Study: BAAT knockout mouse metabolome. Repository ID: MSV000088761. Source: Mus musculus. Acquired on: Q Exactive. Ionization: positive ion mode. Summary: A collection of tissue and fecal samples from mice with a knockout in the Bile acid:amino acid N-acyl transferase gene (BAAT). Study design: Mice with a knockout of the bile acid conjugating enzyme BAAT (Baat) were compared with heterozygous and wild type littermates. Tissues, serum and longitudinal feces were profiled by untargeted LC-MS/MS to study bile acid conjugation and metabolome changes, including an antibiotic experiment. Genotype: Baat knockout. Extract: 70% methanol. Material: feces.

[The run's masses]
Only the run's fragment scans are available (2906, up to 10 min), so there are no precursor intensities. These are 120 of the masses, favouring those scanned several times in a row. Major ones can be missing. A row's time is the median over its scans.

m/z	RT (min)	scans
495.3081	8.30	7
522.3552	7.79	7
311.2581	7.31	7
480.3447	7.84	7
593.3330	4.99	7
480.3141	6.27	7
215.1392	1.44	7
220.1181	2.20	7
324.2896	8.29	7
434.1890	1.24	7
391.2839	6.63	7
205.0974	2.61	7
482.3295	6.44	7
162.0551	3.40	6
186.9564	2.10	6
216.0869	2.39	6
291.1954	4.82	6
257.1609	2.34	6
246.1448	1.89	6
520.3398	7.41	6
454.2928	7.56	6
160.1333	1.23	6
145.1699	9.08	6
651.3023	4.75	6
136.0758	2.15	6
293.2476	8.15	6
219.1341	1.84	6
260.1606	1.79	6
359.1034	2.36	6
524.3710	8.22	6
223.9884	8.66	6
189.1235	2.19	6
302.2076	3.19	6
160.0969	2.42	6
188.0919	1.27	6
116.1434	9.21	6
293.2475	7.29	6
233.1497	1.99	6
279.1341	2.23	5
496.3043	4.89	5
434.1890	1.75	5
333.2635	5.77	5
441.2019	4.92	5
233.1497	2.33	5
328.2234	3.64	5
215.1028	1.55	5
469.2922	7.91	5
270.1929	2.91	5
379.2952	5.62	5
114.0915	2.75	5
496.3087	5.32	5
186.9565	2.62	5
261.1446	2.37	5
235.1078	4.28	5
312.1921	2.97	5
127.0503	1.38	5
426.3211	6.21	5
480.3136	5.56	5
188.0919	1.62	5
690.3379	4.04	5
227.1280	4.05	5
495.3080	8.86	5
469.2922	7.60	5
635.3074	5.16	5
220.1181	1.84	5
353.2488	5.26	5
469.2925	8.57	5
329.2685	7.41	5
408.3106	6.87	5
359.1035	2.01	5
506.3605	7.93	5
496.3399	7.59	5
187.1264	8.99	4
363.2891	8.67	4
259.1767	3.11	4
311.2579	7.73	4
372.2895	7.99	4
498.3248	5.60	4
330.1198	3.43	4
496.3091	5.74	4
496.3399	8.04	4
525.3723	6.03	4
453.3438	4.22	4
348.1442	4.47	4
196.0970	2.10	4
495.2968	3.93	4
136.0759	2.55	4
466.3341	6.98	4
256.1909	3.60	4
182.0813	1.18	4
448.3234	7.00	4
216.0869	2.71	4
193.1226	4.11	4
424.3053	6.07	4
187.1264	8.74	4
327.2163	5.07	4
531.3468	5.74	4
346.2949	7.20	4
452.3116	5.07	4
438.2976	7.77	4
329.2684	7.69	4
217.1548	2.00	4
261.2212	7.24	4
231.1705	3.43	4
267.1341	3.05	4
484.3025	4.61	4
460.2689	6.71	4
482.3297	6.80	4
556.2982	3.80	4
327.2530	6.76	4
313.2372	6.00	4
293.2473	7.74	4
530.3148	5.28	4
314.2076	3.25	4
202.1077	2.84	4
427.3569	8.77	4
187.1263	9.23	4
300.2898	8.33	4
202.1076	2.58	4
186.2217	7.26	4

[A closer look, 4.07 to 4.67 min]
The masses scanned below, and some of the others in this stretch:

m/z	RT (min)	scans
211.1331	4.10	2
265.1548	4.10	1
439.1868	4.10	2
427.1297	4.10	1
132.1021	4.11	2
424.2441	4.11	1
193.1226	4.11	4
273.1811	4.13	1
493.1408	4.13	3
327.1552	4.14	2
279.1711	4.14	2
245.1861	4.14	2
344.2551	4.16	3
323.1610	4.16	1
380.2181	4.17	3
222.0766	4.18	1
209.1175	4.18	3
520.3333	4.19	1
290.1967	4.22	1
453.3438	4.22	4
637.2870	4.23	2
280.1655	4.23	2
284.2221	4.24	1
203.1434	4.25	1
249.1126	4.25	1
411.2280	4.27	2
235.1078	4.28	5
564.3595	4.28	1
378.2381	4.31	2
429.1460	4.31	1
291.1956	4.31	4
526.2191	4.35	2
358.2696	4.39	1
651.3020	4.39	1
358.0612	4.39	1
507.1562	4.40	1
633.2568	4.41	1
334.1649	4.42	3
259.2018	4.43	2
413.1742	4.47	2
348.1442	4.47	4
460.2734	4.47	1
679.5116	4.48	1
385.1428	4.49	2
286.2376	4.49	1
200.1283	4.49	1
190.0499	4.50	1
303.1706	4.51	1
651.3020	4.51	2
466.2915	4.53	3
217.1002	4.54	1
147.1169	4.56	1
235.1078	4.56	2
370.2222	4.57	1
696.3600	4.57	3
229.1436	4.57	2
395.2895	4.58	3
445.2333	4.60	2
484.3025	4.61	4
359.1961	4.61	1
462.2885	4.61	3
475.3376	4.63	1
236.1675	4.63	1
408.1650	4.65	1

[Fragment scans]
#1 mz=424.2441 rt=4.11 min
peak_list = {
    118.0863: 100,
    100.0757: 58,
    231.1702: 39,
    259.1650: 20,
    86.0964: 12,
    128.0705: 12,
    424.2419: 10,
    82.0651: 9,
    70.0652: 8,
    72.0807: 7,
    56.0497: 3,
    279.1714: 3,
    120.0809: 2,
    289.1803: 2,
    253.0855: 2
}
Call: Ion C21H34N3O6+, likely [M+H]+ of C21H33N3O6; structure open. Likely class: Carboxylic acids and derivatives.
Peak assignments:
- 424.2419 C21H34N3O6+ precursor
- 259.1650 C12H23N2O4+ (C9H11NO2 lost)
- 231.1702 C11H23N2O3+ (C10H11NO3 lost)
- 128.0705 C6H10NO2+
- 118.0863 C5H12NO2+
- 100.0757 C5H10NO+
- 86.0964 C5H12N+
- 82.0651 C5H8N+
- 72.0807 C4H10N+
- 70.0652 C4H8N+

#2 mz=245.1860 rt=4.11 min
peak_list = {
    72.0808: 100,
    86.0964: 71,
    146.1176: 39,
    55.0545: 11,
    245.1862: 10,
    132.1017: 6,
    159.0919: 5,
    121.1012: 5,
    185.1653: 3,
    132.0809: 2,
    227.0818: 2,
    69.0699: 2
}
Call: Ion C12H25N2O3+, likely [M+H]+ of C12H24N2O3; structure open. Likely class: Carboxylic acids and derivatives.
Peak assignments:
- 245.1862 C12H25N2O3+ precursor
- 146.1176 C7H16NO2+ (C5H9NO lost)
- 132.1017 C6H14NO2+ (C6H11NO lost)
- 121.1012 C9H13+
- 86.0964 C5H12N+ (C7H13NO3 lost)
- 72.0808 C4H10N+ (C8H15NO3 lost)
- 55.0545 C4H7+ (C8H18N2O3 lost)

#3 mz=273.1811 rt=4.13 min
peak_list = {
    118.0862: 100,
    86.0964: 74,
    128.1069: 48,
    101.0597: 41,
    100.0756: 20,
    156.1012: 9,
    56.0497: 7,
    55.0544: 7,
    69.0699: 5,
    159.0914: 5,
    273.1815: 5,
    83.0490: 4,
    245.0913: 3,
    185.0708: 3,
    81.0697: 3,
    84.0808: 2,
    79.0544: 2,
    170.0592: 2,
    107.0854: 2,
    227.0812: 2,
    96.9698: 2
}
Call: Ion C13H25N2O4+, likely [M+H]+ of C13H24N2O4; structure open. Likely class: Carboxylic acids and derivatives.
Peak assignments:
- 273.1815 C13H25N2O4+ precursor
- 159.0914 C10H11N2+
- 156.1012 C8H14NO2+ (C5H11NO2 lost)
- 128.1069 C7H14NO+ (C6H11NO3 lost)
- 118.0862 C5H12NO2+ (C8H13NO2 lost)
- 101.0597 C5H9O2+ (C8H16N2O2 lost)
- 100.0756 C5H10NO+ (C8H15NO3 lost)
- 86.0964 C5H12N+ (C8H13NO4 lost)
- 83.0490 C5H7O+ (C8H18N2O3 lost)
- 69.0699 C5H9+
- 56.0497 C3H6N+
- 55.0544 C4H7+

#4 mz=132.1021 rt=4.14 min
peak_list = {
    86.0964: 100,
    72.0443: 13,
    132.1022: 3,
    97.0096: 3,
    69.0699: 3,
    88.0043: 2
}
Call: Ion C6H14NO2+, likely [M+H]+ of C6H13NO2; structure open. Likely class: Carboxylic acids and derivatives.
Peak assignments:
- 132.1022 C6H14NO2+ precursor
- 86.0964 C5H12N+ (CH2O2 lost)
- 72.0443 C3H6NO+ (C3H8O lost)
Possible structures for C6H13NO2 [M+H]+ (probability):
- Leucine, CC(C)CC(N)C(=O)O (0.13)
- Isoleucine, CCC(C)C(N)C(=O)O (0.06)
- Norleucine, CCCCC(N)C(=O)O (0.04)
- something else (0.77)

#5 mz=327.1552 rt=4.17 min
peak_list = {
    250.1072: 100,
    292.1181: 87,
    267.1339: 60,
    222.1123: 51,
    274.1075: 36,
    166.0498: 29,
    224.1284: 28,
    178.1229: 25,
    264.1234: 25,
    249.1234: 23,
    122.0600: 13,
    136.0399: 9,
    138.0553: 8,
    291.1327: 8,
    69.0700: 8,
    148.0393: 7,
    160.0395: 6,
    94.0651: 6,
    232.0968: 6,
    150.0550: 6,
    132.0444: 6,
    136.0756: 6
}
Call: Ion C15H23N2O6+, likely [M+H]+ of C15H22N2O6; structure open.
Peak assignments:
- 292.1181 C15H18NO5+ (H2O + NH3 lost)
- 274.1075 C15H16NO4+ (2 H2O + NH3 lost)
- 267.1339 C13H19N2O4+ (C2H4O2 lost)
- 264.1234 C14H18NO4+ (CH5NO2 lost)
- 250.1072 C13H16NO4+ (C2H7NO2 lost)
- 249.1234 C13H17N2O3+ (C2H6O3 lost)
- 232.0968 C13H14NO3+
- 224.1284 C12H18NO3+ (C3H5NO3 lost)
- 222.1123 C12H16NO3+ (C3H7NO3 lost)
- 178.1229 C11H16NO+ (C4H7NO5 lost)
- 166.0498 C8H8NO3+ (C7H15NO3 lost)
- 160.0395 C9H6NO2+
- 150.0550 C8H8NO2+ (C7H15NO4 lost)
- 148.0393 C8H6NO2+ (C7H17NO4 lost)
- 138.0553 C7H8NO2+ (C8H15NO4 lost)
- 136.0756 C8H10NO+ (C7H13NO5 lost)
- 136.0399 C7H6NO2+ (C8H17NO4 lost)
- 132.0444 C8H6NO+ (C7H17NO5 lost)
- 122.0600 C7H8NO+
- 94.0651 C6H8N+
- 69.0700 C5H9+

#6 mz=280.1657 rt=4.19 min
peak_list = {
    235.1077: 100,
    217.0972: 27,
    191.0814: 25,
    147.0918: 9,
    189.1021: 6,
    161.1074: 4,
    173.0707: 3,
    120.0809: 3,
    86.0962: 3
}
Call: Best ion formula, uncertain: C14H22N3O3+.
Peak assignments:
- 235.1077 C12H15N2O3+ (C2H7N lost)
- 217.0972 C12H13N2O2+
- 191.0814 C10H11N2O2+ (C4H11NO lost)
- 189.1021 C11H13N2O+ (C3H9NO2 lost)
- 161.1074 C10H13N2+ (C4H9NO3 lost)
- 147.0918 C9H11N2+ (C5H11NO3 lost)

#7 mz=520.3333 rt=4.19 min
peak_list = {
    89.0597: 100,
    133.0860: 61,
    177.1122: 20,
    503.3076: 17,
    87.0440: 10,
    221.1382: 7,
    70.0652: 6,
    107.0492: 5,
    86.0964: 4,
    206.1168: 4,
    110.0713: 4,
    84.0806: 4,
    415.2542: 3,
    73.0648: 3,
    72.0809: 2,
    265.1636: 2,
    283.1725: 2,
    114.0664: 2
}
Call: Composition C22H50NO12+; not identified further. Likely class: Organooxygen compounds.
Peak assignments:
- 503.3076 C22H47O12+ (NH3 lost)
- 221.1382 C10H21O5+
- 206.1168 C12H16NO2+
- 177.1122 C8H17O4+
- 133.0860 C6H13O3+
- 107.0492 C7H7O+
- 89.0597 C4H9O2+
- 87.0440 C4H7O2+

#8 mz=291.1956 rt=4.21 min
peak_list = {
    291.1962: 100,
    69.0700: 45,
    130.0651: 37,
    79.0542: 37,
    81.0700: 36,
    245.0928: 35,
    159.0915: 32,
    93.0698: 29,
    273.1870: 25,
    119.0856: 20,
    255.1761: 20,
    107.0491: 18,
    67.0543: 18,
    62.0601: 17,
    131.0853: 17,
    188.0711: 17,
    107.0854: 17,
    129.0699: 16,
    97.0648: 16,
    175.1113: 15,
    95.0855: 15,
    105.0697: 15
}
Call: Composition C18H27O3+; not identified further.
Peak assignments:
- 291.1962 C18H27O3+ precursor
- 175.1113 C12H15O+ (C6H12O2 lost)
- 131.0853 C10H11+ (C8H16O3 lost)
- 129.0699 C10H9+ (C8H18O3 lost)
- 119.0856 C9H11+ (C9H16O3 lost)
- 107.0854 C8H11+ (C10H16O3 lost)
- 107.0491 C7H7O+ (C11H20O2 lost)
- 105.0697 C8H9+ (C10H18O3 lost)
- 97.0648 C6H9O+ (C12H18O2 lost)
- 95.0855 C7H11+ (C11H16O3 lost)
- 93.0698 C7H9+ (C11H18O3 lost)
- 81.0700 C6H9+
- 79.0542 C6H7+
- 69.0700 C5H9+
- 67.0543 C5H7+

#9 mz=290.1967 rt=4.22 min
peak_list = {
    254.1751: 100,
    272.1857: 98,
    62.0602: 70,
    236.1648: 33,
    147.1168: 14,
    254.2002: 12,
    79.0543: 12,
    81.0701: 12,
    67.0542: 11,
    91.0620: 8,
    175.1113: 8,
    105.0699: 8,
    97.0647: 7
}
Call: Ion C14H28NO5+, likely [M+H]+ of C14H27NO5; structure open.
Peak assignments:
- 272.1857 C14H26NO4+ (H2O lost)
- 254.1751 C14H24NO3+ (2 H2O lost)
- 236.1648 C14H22NO2+ (3 H2O lost)
- 175.1113 C12H15O+
- 147.1168 C11H15+
- 105.0699 C8H9+
- 97.0647 C6H9O+ (C8H19NO4 lost)
- 81.0701 C6H9+
- 79.0543 C6H7+
- 67.0542 C5H7+
- 62.0602 C2H8NO+

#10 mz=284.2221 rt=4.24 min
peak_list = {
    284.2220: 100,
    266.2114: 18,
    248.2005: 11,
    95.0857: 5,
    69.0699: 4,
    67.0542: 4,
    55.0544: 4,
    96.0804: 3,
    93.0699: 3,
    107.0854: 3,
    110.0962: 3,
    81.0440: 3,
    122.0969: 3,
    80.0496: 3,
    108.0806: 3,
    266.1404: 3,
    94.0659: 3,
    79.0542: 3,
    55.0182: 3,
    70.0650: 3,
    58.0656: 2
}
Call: Ion C16H30NO3+, likely [M+H]+ of C16H29NO3; structure open.
Peak assignments:
- 284.2220 C16H30NO3+ precursor
- 266.2114 C16H28NO2+ (H2O lost)
- 248.2005 C16H26NO+ (2 H2O lost)
- 122.0969 C8H12N+ (C8H18O3 lost)
- 110.0962 C7H12N+ (C9H18O3 lost)
- 108.0806 C7H10N+ (C9H20O3 lost)
- 107.0854 C8H11+ (C8H19NO3 lost)
- 96.0804 C6H10N+ (C10H20O3 lost)
- 95.0857 C7H11+ (C9H19NO3 lost)
- 94.0659 C6H8N+ (C10H22O3 lost)
- 93.0699 C7H9+ (C9H21NO3 lost)
- 80.0496 C5H6N+
- 79.0542 C6H7+
- 70.0650 C4H8N+
- 69.0699 C5H9+
- 67.0542 C5H7+
- 58.0656 C3H8N+
- 55.0544 C4H7+
- 55.0182 C3H3O+

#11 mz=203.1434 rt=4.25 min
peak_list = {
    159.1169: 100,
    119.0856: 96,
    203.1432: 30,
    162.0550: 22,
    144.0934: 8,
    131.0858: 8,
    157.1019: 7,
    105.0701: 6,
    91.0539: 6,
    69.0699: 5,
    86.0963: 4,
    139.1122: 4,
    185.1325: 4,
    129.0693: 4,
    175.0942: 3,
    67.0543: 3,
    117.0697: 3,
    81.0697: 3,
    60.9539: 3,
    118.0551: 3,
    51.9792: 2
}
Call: Composition C14H19O+; not identified further.
Peak assignments:
- 203.1432 C14H19O+ precursor
- 159.1169 C12H15+ (C2H4O lost)
- 157.1019 C12H13+ (C2H6O lost)
- 139.1122 C9H15O+ (C5H4 lost)
- 131.0858 C10H11+ (C4H8O lost)
- 119.0856 C9H11+ (C5H8O lost)
- 105.0701 C8H9+ (C6H10O lost)
- 91.0539 C7H7+ (C7H12O lost)
- 69.0699 C5H9+ (C9H10O lost)

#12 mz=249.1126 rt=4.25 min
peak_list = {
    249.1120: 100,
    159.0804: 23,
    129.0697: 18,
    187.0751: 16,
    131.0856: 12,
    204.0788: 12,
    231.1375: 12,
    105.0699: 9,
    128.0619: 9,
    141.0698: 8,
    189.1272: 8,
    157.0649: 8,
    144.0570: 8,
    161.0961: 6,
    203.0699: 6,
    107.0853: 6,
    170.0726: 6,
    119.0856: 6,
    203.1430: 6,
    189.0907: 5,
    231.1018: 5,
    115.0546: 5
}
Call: Composition C14H17O4+; not identified further.
Peak assignments:
- 249.1120 C14H17O4+ precursor
- 231.1018 C14H15O3+ (H2O lost)
- 204.0788 C12H12O3+•
- 203.0699 C12H11O3+ (C2H6O lost)
- 189.0907 C12H13O2+ (C2H4O2 lost)
- 187.0751 C12H11O2+ (C2H6O2 lost)
- 170.0726 C12H10O+•
- 161.0961 C11H13O+ (C3H4O3 lost)
- 159.0804 C11H11O+ (C3H6O3 lost)
- 157.0649 C11H9O+ (C3H8O3 lost)
- 144.0570 C10H8O+•
- 141.0698 C11H9+ (C3H8O4 lost)
- 131.0856 C10H11+ (C4H6O4 lost)
- 129.0697 C10H9+ (C4H8O4 lost)
- 128.0619 C10H8+•
- 119.0856 C9H11+ (C5H6O4 lost)
- 115.0546 C9H7+ (C5H10O4 lost)
- 107.0853 C8H11+ (C6H6O4 lost)
- 105.0699 C8H9+ (C6H8O4 lost)

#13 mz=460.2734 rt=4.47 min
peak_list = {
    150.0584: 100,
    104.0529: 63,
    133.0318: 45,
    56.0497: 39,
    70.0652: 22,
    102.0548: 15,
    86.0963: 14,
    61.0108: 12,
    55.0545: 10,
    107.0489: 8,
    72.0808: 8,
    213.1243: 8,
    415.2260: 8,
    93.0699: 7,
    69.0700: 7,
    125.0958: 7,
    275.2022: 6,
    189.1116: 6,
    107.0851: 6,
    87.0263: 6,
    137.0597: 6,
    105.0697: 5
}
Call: Ion C23H42NO6S+, likely [M+H]+ of C23H41NO6S; structure open. Likely class: Carboxylic acids and derivatives.
Peak assignments:
- 189.1116 C9H17O4+
- 150.0584 C5H12NO2S+
- 137.0597 C8H9O2+
- 133.0318 C5H9O2S+
- 125.0958 C8H13O+
- 107.0851 C8H11+
- 107.0489 C7H7O+
- 105.0697 C8H9+
- 104.0529 C4H10NS+
- 102.0548 C4H8NO2+
- 93.0699 C7H9+
- 87.0263 C4H7S+
- 86.0963 C5H12N+
- 72.0808 C4H10N+
- 70.0652 C4H8N+
- 69.0700 C5H9+
- 61.0108 C2H5S+
- 56.0497 C3H6N+
- 55.0545 C4H7+

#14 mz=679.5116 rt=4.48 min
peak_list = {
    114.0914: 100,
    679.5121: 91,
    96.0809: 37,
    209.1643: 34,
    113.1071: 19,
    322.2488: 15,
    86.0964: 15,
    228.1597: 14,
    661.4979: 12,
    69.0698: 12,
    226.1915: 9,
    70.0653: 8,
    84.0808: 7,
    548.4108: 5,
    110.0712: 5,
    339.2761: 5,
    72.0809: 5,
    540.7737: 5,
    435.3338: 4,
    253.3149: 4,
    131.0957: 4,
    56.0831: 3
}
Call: Likely O=C1CCCCCNC(=O)CCCCCNC(=O)CCCCCNC(=O)CCCCCNC(=O)CCCCCNC(=O)CCCCCN1 (C36H66N6O6, [M+H]+). Likely class: Lactams.
Peak assignments:
- 679.5121 C36H67N6O6+ precursor
- 435.3338 C24H43N4O3+
- 339.2761 C18H35N4O2+
- 322.2488 C18H32N3O2+
- 228.1597 C12H22NO3+
- 226.1915 C12H24N3O+
- 209.1643 C12H21N2O+
- 114.0914 C6H12NO+
- 113.1071 C6H13N2+
- 110.0712 C5H8N3+
- 96.0809 C6H10N+
- 86.0964 C5H12N+
- 84.0808 C5H10N+
- 72.0809 C4H10N+
- 70.0653 C4H8N+
- 69.0698 C5H9+
Possible structures for C36H66N6O6 [M+H]+ (probability):
- O=C1CCCCCNC(=O)CCCCCNC(=O)CCCCCNC(=O)CCCCCNC(=O)CCCCCNC(=O)CCCCCN1 (0.73)
- something else (0.27)

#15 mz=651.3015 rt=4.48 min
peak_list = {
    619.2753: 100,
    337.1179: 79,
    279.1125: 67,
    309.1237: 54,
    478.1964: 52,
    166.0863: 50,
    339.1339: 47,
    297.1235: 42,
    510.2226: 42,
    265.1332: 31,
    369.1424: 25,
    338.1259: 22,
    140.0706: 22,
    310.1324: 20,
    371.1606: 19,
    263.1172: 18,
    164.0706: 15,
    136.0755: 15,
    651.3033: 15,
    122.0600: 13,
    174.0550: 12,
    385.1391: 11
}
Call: Ion C34H43N4O9+, likely [M+H]+ of C34H42N4O9; structure open. Likely class: Tetrapyrroles and derivatives.
Peak assignments:
- 651.3033 C34H43N4O9+ precursor
- 619.2753 C33H39N4O8+ (CH4O lost)
- 510.2226 C27H32N3O7+ (C7H11NO2 lost)
- 478.1964 C26H28N3O6+ (C8H15NO3 lost)
- 385.1391 C20H21N2O6+
- 371.1606 C20H23N2O5+
- 369.1424 C17H23NO8+•
- 339.1339 C19H19N2O4+
- 338.1259 C19H18N2O4+•
- 337.1179 C19H17N2O4+
- 309.1237 C18H17N2O3+
- 297.1235 C17H17N2O3+
- 279.1125 C17H15N2O2+
- 265.1332 C17H17N2O+
- 263.1172 C17H15N2O+
- 174.0550 C10H8NO2+
- 166.0863 C9H12NO2+
- 164.0706 C9H10NO2+
- 140.0706 C7H10NO2+
- 136.0755 C8H10NO+
- 122.0600 C7H8NO+
Possible structures for C34H42N4O9 [M+H]+ (probability):
- COC(=O)C1C(=O)c2c([nH]c(CC3NC(=O)C(C)=C3CCO)c2C)C1c1[nH]c(CC2NC(=O)C(CCO)=C2C)c(C)c1CCC(=O)O (in silico) (0.06)
- COC(=O)C1C(=O)c2c([nH]c(Cc3[nH]c(C=O)c(C)c3CCO)c2C)C1c1[nH]c(CC2NC(=O)C(CO)C2C)c(C)c1CCC(=O)O (in silico) (0.04)
- something else (0.90)

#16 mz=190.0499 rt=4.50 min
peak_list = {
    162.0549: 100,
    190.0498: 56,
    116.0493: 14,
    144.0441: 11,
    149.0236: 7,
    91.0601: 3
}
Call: Likely Kynurenic acid, O=C(O)c1cc(=O)c2ccccc2[nH]1 (C10H7NO3, [M+H]+). Likely class: Quinolines and derivatives.
Peak assignments:
- 190.0498 C10H8NO3+ precursor
- 162.0549 C9H8NO2+ (CO lost)
- 149.0236 C8H5O3+ (C2H3N lost)
- 144.0441 C9H6NO+ (CH2O2 lost)
- 116.0493 C8H6N+ (C2H2O3 lost)
Possible structures for C10H7NO3 [M+H]+ (probability):
- Kynurenic acid, O=C(O)c1cc(=O)c2ccccc2[nH]1 (0.78)
- 8-hydroxy-2-quinolinecarboxylic acid, O=C(O)c1ccc2cccc(O)c2n1 (0.05)
- something else (0.17)

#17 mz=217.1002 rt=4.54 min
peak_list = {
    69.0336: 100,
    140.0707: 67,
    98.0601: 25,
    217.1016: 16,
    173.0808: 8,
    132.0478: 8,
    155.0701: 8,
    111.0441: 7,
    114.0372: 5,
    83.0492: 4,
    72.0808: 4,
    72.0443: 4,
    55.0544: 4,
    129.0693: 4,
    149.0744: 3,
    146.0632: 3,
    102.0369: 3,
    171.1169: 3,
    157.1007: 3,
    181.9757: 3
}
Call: Ion C9H17N2O2S+, likely [M+H]+ of C9H16N2O2S; structure open. Likely class: Carboxylic acids and derivatives.
Peak assignments:
- 217.1016 C9H17N2O2S+ precursor
- 140.0707 C7H10NO2+ (C2H7NS lost)
- 132.0478 C5H10NOS+ (C4H7NO lost)
- 114.0372 C5H8NS+ (C4H9NO2 lost)
- 111.0441 C6H7O2+ (C3H10N2S lost)
- 98.0601 C5H8NO+ (C4H9NOS lost)
- 83.0492 C5H7O+ (C4H10N2OS lost)
- 72.0808 C4H10N+ (C5H7NO2S lost)
- 69.0336 C4H5O+ (C5H12N2OS lost)

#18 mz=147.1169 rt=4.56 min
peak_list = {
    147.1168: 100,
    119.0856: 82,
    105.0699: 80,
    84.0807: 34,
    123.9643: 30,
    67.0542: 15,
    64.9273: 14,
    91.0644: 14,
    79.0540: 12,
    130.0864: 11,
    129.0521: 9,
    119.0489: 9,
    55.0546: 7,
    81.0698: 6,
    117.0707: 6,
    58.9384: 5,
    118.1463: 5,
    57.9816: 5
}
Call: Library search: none. No formula scored well. Precursor loses C2H4 to 119.0856, C3H6 to 105.0699, C5H8 to 79.0540. Low-mass fragments fit 119.0856 C9H11+, 105.0699 C8H9+, 81.0698 C6H9+, 79.0540 C6H7+, 67.0542 C5H7+, 55.0546 C4H7+.

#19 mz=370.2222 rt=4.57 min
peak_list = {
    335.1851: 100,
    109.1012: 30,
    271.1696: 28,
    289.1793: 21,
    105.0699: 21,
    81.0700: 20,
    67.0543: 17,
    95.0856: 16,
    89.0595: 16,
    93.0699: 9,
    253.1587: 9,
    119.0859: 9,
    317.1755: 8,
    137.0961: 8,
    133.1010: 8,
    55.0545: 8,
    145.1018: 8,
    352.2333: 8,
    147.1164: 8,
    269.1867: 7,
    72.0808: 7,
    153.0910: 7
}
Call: Best ion formula, uncertain: C19H32NO6+.
Peak assignments:
- 335.1851 C19H27O5+ (H2O + NH3 lost)
- 317.1755 C19H25O4+ (2 H2O + NH3 lost)
- 289.1793 C18H25O3+
- 271.1696 C18H23O2+
- 253.1587 C18H21O+
- 153.0910 C9H13O2+
- 147.1164 C11H15+
- 145.1018 C11H13+
- 137.0961 C9H13O+
- 133.1010 C10H13+
- 119.0859 C9H11+
- 109.1012 C8H13+
- 105.0699 C8H9+
- 95.0856 C7H11+
- 93.0699 C7H9+
- 89.0595 C4H9O2+
- 81.0700 C6H9+
- 67.0543 C5H7+
- 55.0545 C4H7+

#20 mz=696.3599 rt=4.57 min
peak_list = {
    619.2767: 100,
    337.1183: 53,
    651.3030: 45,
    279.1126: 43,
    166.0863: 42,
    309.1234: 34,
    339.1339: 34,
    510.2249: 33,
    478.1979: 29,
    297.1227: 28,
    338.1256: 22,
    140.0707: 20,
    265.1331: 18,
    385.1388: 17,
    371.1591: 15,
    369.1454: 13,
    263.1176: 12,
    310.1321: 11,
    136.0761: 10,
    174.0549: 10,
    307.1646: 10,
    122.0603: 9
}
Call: Best ion formula, uncertain: C34H51N5NaO9+. This ion alone may not settle the call.
Peak assignments:
- 478.1979 C26H31NaO7+•
- 385.1388 C20H21N2O6+
- 339.1339 C19H19N2O4+
- 337.1183 C19H17N2O4+
- 309.1234 C18H17N2O3+
- 307.1646 C16H23N2O4+
- 297.1227 C17H17N2O3+
- 279.1126 C17H15N2O2+
- 265.1331 C17H17N2O+
- 263.1176 C17H15N2O+
- 174.0549 C10H8NO2+
- 166.0863 C9H12NO2+
- 140.0707 C7H10NO2+
- 136.0761 C8H10NO+
- 122.0603 C7H8NO+

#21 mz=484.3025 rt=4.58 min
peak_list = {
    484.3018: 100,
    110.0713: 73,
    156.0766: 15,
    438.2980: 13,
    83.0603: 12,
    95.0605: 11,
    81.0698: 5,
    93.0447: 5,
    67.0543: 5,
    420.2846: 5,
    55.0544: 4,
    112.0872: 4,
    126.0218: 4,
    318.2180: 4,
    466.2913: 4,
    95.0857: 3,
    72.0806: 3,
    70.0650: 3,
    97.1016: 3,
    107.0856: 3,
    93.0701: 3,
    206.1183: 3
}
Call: Ion C24H42N3O7+, likely [M+H]+ of C24H41N3O7; structure open. Likely class: Carboxylic acids and derivatives. A better scan would help confirm this.
Peak assignments:
- 484.3018 C24H42N3O7+ precursor
- 466.2913 C24H40N3O6+ (H2O lost)
- 420.2846 C23H38N3O4+ (CH2O2 + H2O lost)
- 318.2180 C18H28N3O2+ (C6H14O5 lost)
- 156.0766 C6H10N3O2+
- 112.0872 C5H10N3+
- 110.0713 C5H8N3+
- 97.1016 C7H13+
- 95.0857 C7H11+
- 95.0605 C5H7N2+
- 93.0447 C5H5N2+
- 83.0603 C4H7N2+
- 81.0698 C6H9+
- 72.0806 C4H10N+
- 70.0650 C4H8N+
- 67.0543 C5H7+
- 55.0544 C4H7+

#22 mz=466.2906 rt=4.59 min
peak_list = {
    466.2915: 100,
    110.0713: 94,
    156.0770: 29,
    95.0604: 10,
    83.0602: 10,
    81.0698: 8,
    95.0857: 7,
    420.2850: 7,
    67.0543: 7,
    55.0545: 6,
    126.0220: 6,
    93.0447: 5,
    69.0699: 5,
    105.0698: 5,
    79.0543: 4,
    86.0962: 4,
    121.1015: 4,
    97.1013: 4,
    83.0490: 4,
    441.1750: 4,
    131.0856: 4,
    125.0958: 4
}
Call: Elutes with scan 21, and the two masses fit one molecule, C24H41N3O7, as [M+H]+ there and [M+H-H2O]+ here. That would make the ion C24H40N3O6+.
Peak assignments:
- 466.2915 C24H40N3O6+ precursor
- 420.2850 C23H38N3O4+ (CH2O2 lost)
- 156.0770 C6H10N3O2+
- 121.1015 C9H13+
- 110.0713 C5H8N3+
- 105.0698 C8H9+
- 97.1013 C7H13+
- 95.0857 C7H11+
- 95.0604 C5H7N2+
- 93.0447 C5H5N2+
- 86.0962 C5H12N+
- 83.0602 C4H7N2+
- 81.0698 C6H9+
- 79.0543 C6H7+
- 69.0699 C5H9+
- 67.0543 C5H7+
- 55.0545 C4H7+

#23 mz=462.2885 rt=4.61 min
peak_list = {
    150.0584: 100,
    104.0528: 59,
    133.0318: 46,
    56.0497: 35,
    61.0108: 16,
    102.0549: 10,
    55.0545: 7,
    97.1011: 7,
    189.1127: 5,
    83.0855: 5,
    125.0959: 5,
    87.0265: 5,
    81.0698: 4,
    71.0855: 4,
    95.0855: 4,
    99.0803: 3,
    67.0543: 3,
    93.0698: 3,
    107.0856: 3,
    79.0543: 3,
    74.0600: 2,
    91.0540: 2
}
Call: Best ion formula, uncertain: C23H44NO6S+.
Peak assignments:
- 189.1127 C9H17O4+
- 150.0584 C5H12NO2S+
- 133.0318 C5H9O2S+
- 125.0959 C8H13O+
- 104.0528 C4H10NS+
- 102.0549 C4H8NO2+
- 97.1011 C7H13+
- 87.0265 C4H7S+
- 83.0855 C6H11+
- 81.0698 C6H9+
- 61.0108 C2H5S+
- 56.0497 C3H6N+
- 55.0545 C4H7+

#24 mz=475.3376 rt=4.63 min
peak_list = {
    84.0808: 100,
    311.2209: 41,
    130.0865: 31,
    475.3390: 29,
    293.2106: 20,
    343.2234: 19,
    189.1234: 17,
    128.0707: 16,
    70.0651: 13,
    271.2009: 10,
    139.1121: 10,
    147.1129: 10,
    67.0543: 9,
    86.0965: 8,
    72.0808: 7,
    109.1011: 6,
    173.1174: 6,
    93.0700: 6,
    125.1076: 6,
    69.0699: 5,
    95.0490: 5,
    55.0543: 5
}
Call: Best ion formula, uncertain: C24H47N2O7+.
Peak assignments:
- 475.3390 C24H47N2O7+ precursor
- 343.2234 C17H31N2O5+ (C7H16O2 lost)
- 311.2209 C18H31O4+ (C6H16N2O3 lost)
- 271.2009 C14H27N2O3+
- 189.1234 C8H17N2O3+
- 173.1174 C9H17O3+
- 147.1129 C6H15N2O2+
- 139.1121 C9H15O+
- 130.0865 C6H12NO2+
- 128.0707 C6H10NO2+
- 125.1076 C7H13N2+
- 109.1011 C8H13+
- 95.0490 C6H7O+
- 93.0700 C7H9+
- 86.0965 C5H12N+
- 84.0808 C5H10N+
- 72.0808 C4H10N+
- 70.0651 C4H8N+
- 69.0699 C5H9+
- 67.0543 C5H7+
- 55.0543 C4H7+

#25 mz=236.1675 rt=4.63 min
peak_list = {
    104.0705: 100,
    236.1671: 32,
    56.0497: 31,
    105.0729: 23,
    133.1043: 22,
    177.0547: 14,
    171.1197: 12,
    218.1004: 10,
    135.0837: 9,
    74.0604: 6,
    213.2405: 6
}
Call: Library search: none. Formula candidates: C11H26NO2S+, score 0.70. The first would be C11H25NO2S as [M+H]+. Under C11H26NO2S+: fragments: 171.1197 C10H19S+, 135.0837 C6H15OS+, 133.1043 C7H17S+, 104.0705 C4H10NO2+, 74.0604 C3H8NO+, 56.0497 C3H6N+.

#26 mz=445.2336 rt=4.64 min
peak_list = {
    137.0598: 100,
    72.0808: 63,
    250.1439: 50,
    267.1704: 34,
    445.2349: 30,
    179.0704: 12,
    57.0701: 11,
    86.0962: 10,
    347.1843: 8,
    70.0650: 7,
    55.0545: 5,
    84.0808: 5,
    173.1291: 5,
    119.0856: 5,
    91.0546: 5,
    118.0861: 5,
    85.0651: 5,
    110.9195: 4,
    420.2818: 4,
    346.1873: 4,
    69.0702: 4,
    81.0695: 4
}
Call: [M+H]+ of C24H32N2O6; best candidate, uncertain: JBIR-94, COc1cc(CCC(=O)NCCCCNC(=O)CCc2ccc(O)c(OC)c2)ccc1O. Likely class: Phenols.
Peak assignments:
- 445.2349 C24H33N2O6+ precursor
- 347.1843 C20H27O5+ (C4H6N2O lost)
- 267.1704 C14H23N2O3+ (C10H10O3 lost)
- 250.1439 C14H20NO3+ (C10H13NO3 lost)
- 179.0704 C10H11O3+
- 173.1291 C8H17N2O2+
- 137.0598 C8H9O2+
- 119.0856 C9H11+
- 118.0861 C5H12NO2+
- 91.0546 C7H7+
- 86.0962 C5H12N+
- 85.0651 C5H9O+
- 84.0808 C5H10N+
- 72.0808 C4H10N+
- 70.0650 C4H8N+
- 69.0702 C5H9+
- 57.0701 C4H9+
- 55.0545 C4H7+
Possible structures for C24H32N2O6 [M+H]+ (probability):
- JBIR-94, COc1cc(CCC(=O)NCCCCNC(=O)CCc2ccc(O)c(OC)c2)ccc1O (0.65)
- something else (0.35)

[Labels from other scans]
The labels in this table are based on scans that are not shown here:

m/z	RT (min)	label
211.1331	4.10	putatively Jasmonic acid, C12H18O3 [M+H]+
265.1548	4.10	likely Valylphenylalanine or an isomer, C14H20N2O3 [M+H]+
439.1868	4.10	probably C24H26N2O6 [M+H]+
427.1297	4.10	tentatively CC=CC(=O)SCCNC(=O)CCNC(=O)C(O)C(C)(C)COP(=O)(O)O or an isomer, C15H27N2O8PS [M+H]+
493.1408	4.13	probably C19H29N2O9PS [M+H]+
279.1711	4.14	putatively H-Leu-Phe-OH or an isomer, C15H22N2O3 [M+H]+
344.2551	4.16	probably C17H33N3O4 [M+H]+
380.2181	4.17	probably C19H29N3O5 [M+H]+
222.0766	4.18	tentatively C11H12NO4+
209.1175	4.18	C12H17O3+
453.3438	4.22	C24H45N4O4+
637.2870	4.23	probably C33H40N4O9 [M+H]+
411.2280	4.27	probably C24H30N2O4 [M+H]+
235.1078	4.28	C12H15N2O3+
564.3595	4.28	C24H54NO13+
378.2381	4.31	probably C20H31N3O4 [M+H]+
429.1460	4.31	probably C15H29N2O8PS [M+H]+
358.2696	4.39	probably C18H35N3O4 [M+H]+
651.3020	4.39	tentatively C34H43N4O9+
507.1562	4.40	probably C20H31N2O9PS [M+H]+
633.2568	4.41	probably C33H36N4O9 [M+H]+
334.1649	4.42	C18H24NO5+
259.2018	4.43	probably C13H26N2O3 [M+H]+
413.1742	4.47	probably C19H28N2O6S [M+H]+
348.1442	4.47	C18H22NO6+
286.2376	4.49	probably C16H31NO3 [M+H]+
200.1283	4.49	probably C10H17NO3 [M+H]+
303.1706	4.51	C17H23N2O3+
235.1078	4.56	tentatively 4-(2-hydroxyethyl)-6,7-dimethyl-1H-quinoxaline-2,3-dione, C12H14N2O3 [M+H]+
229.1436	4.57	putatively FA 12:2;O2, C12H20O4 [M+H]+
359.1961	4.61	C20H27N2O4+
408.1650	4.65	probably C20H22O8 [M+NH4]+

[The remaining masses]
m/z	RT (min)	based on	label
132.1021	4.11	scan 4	probably C6H13NO2 [M+H]+
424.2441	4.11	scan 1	probably C21H33N3O6 [M+H]+
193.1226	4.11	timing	probably [M+H-H2O]+ of the molecule that gives 211.1331 (putatively Jasmonic acid)
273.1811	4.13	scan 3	probably C13H24N2O4 [M+H]+
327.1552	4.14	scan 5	probably C15H22N2O6 [M+H]+
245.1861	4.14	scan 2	probably C12H24N2O3 [M+H]+
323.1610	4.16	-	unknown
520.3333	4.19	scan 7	C22H50NO12+
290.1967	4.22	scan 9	probably C14H27NO5 [M+H]+
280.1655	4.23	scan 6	tentatively C14H22N3O3+
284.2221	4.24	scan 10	probably C16H29NO3 [M+H]+
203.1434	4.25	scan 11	C14H19O+
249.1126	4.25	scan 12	C14H17O4+
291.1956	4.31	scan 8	C18H27O3+
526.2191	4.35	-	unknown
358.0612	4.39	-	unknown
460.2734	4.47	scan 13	probably C23H41NO6S [M+H]+
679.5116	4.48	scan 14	likely O=C1CCCCCNC(=O)CCCCCNC(=O)CCCCCNC(=O)CCCCCNC(=O)CCCCCNC(=O)CCCCCN1, C36H66N6O6 [M+H]+, usually a lab contaminant
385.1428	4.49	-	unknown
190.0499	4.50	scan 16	likely Kynurenic acid, C10H7NO3 [M+H]+
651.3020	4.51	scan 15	probably C34H42N4O9 [M+H]+
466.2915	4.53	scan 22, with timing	probably [M+H-H2O]+ of the molecule that gives 484.3025 (C24H41N3O7)
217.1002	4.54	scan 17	probably C9H16N2O2S [M+H]+
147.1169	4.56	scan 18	unknown
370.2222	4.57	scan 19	tentatively C19H32NO6+
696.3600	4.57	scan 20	tentatively C34H51N5NaO9+
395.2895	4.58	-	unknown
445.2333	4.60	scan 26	tentatively JBIR-94, C24H32N2O6 [M+H]+
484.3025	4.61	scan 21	probably C24H41N3O7 [M+H]+
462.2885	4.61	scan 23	tentatively C23H44NO6S+
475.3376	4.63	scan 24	tentatively C24H47N2O7+
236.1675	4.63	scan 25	unknown

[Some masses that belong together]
- At 4.10 min, 2 masses probably come from one molecule, putatively Jasmonic acid (C12H18O3): 211.1331 [M+H]+ and 193.1226 [M+H-H2O]+.
- At 4.61 min, 2 masses probably come from one molecule, C24H41N3O7: 484.3025 [M+H]+ and 466.2915 [M+H-H2O]+.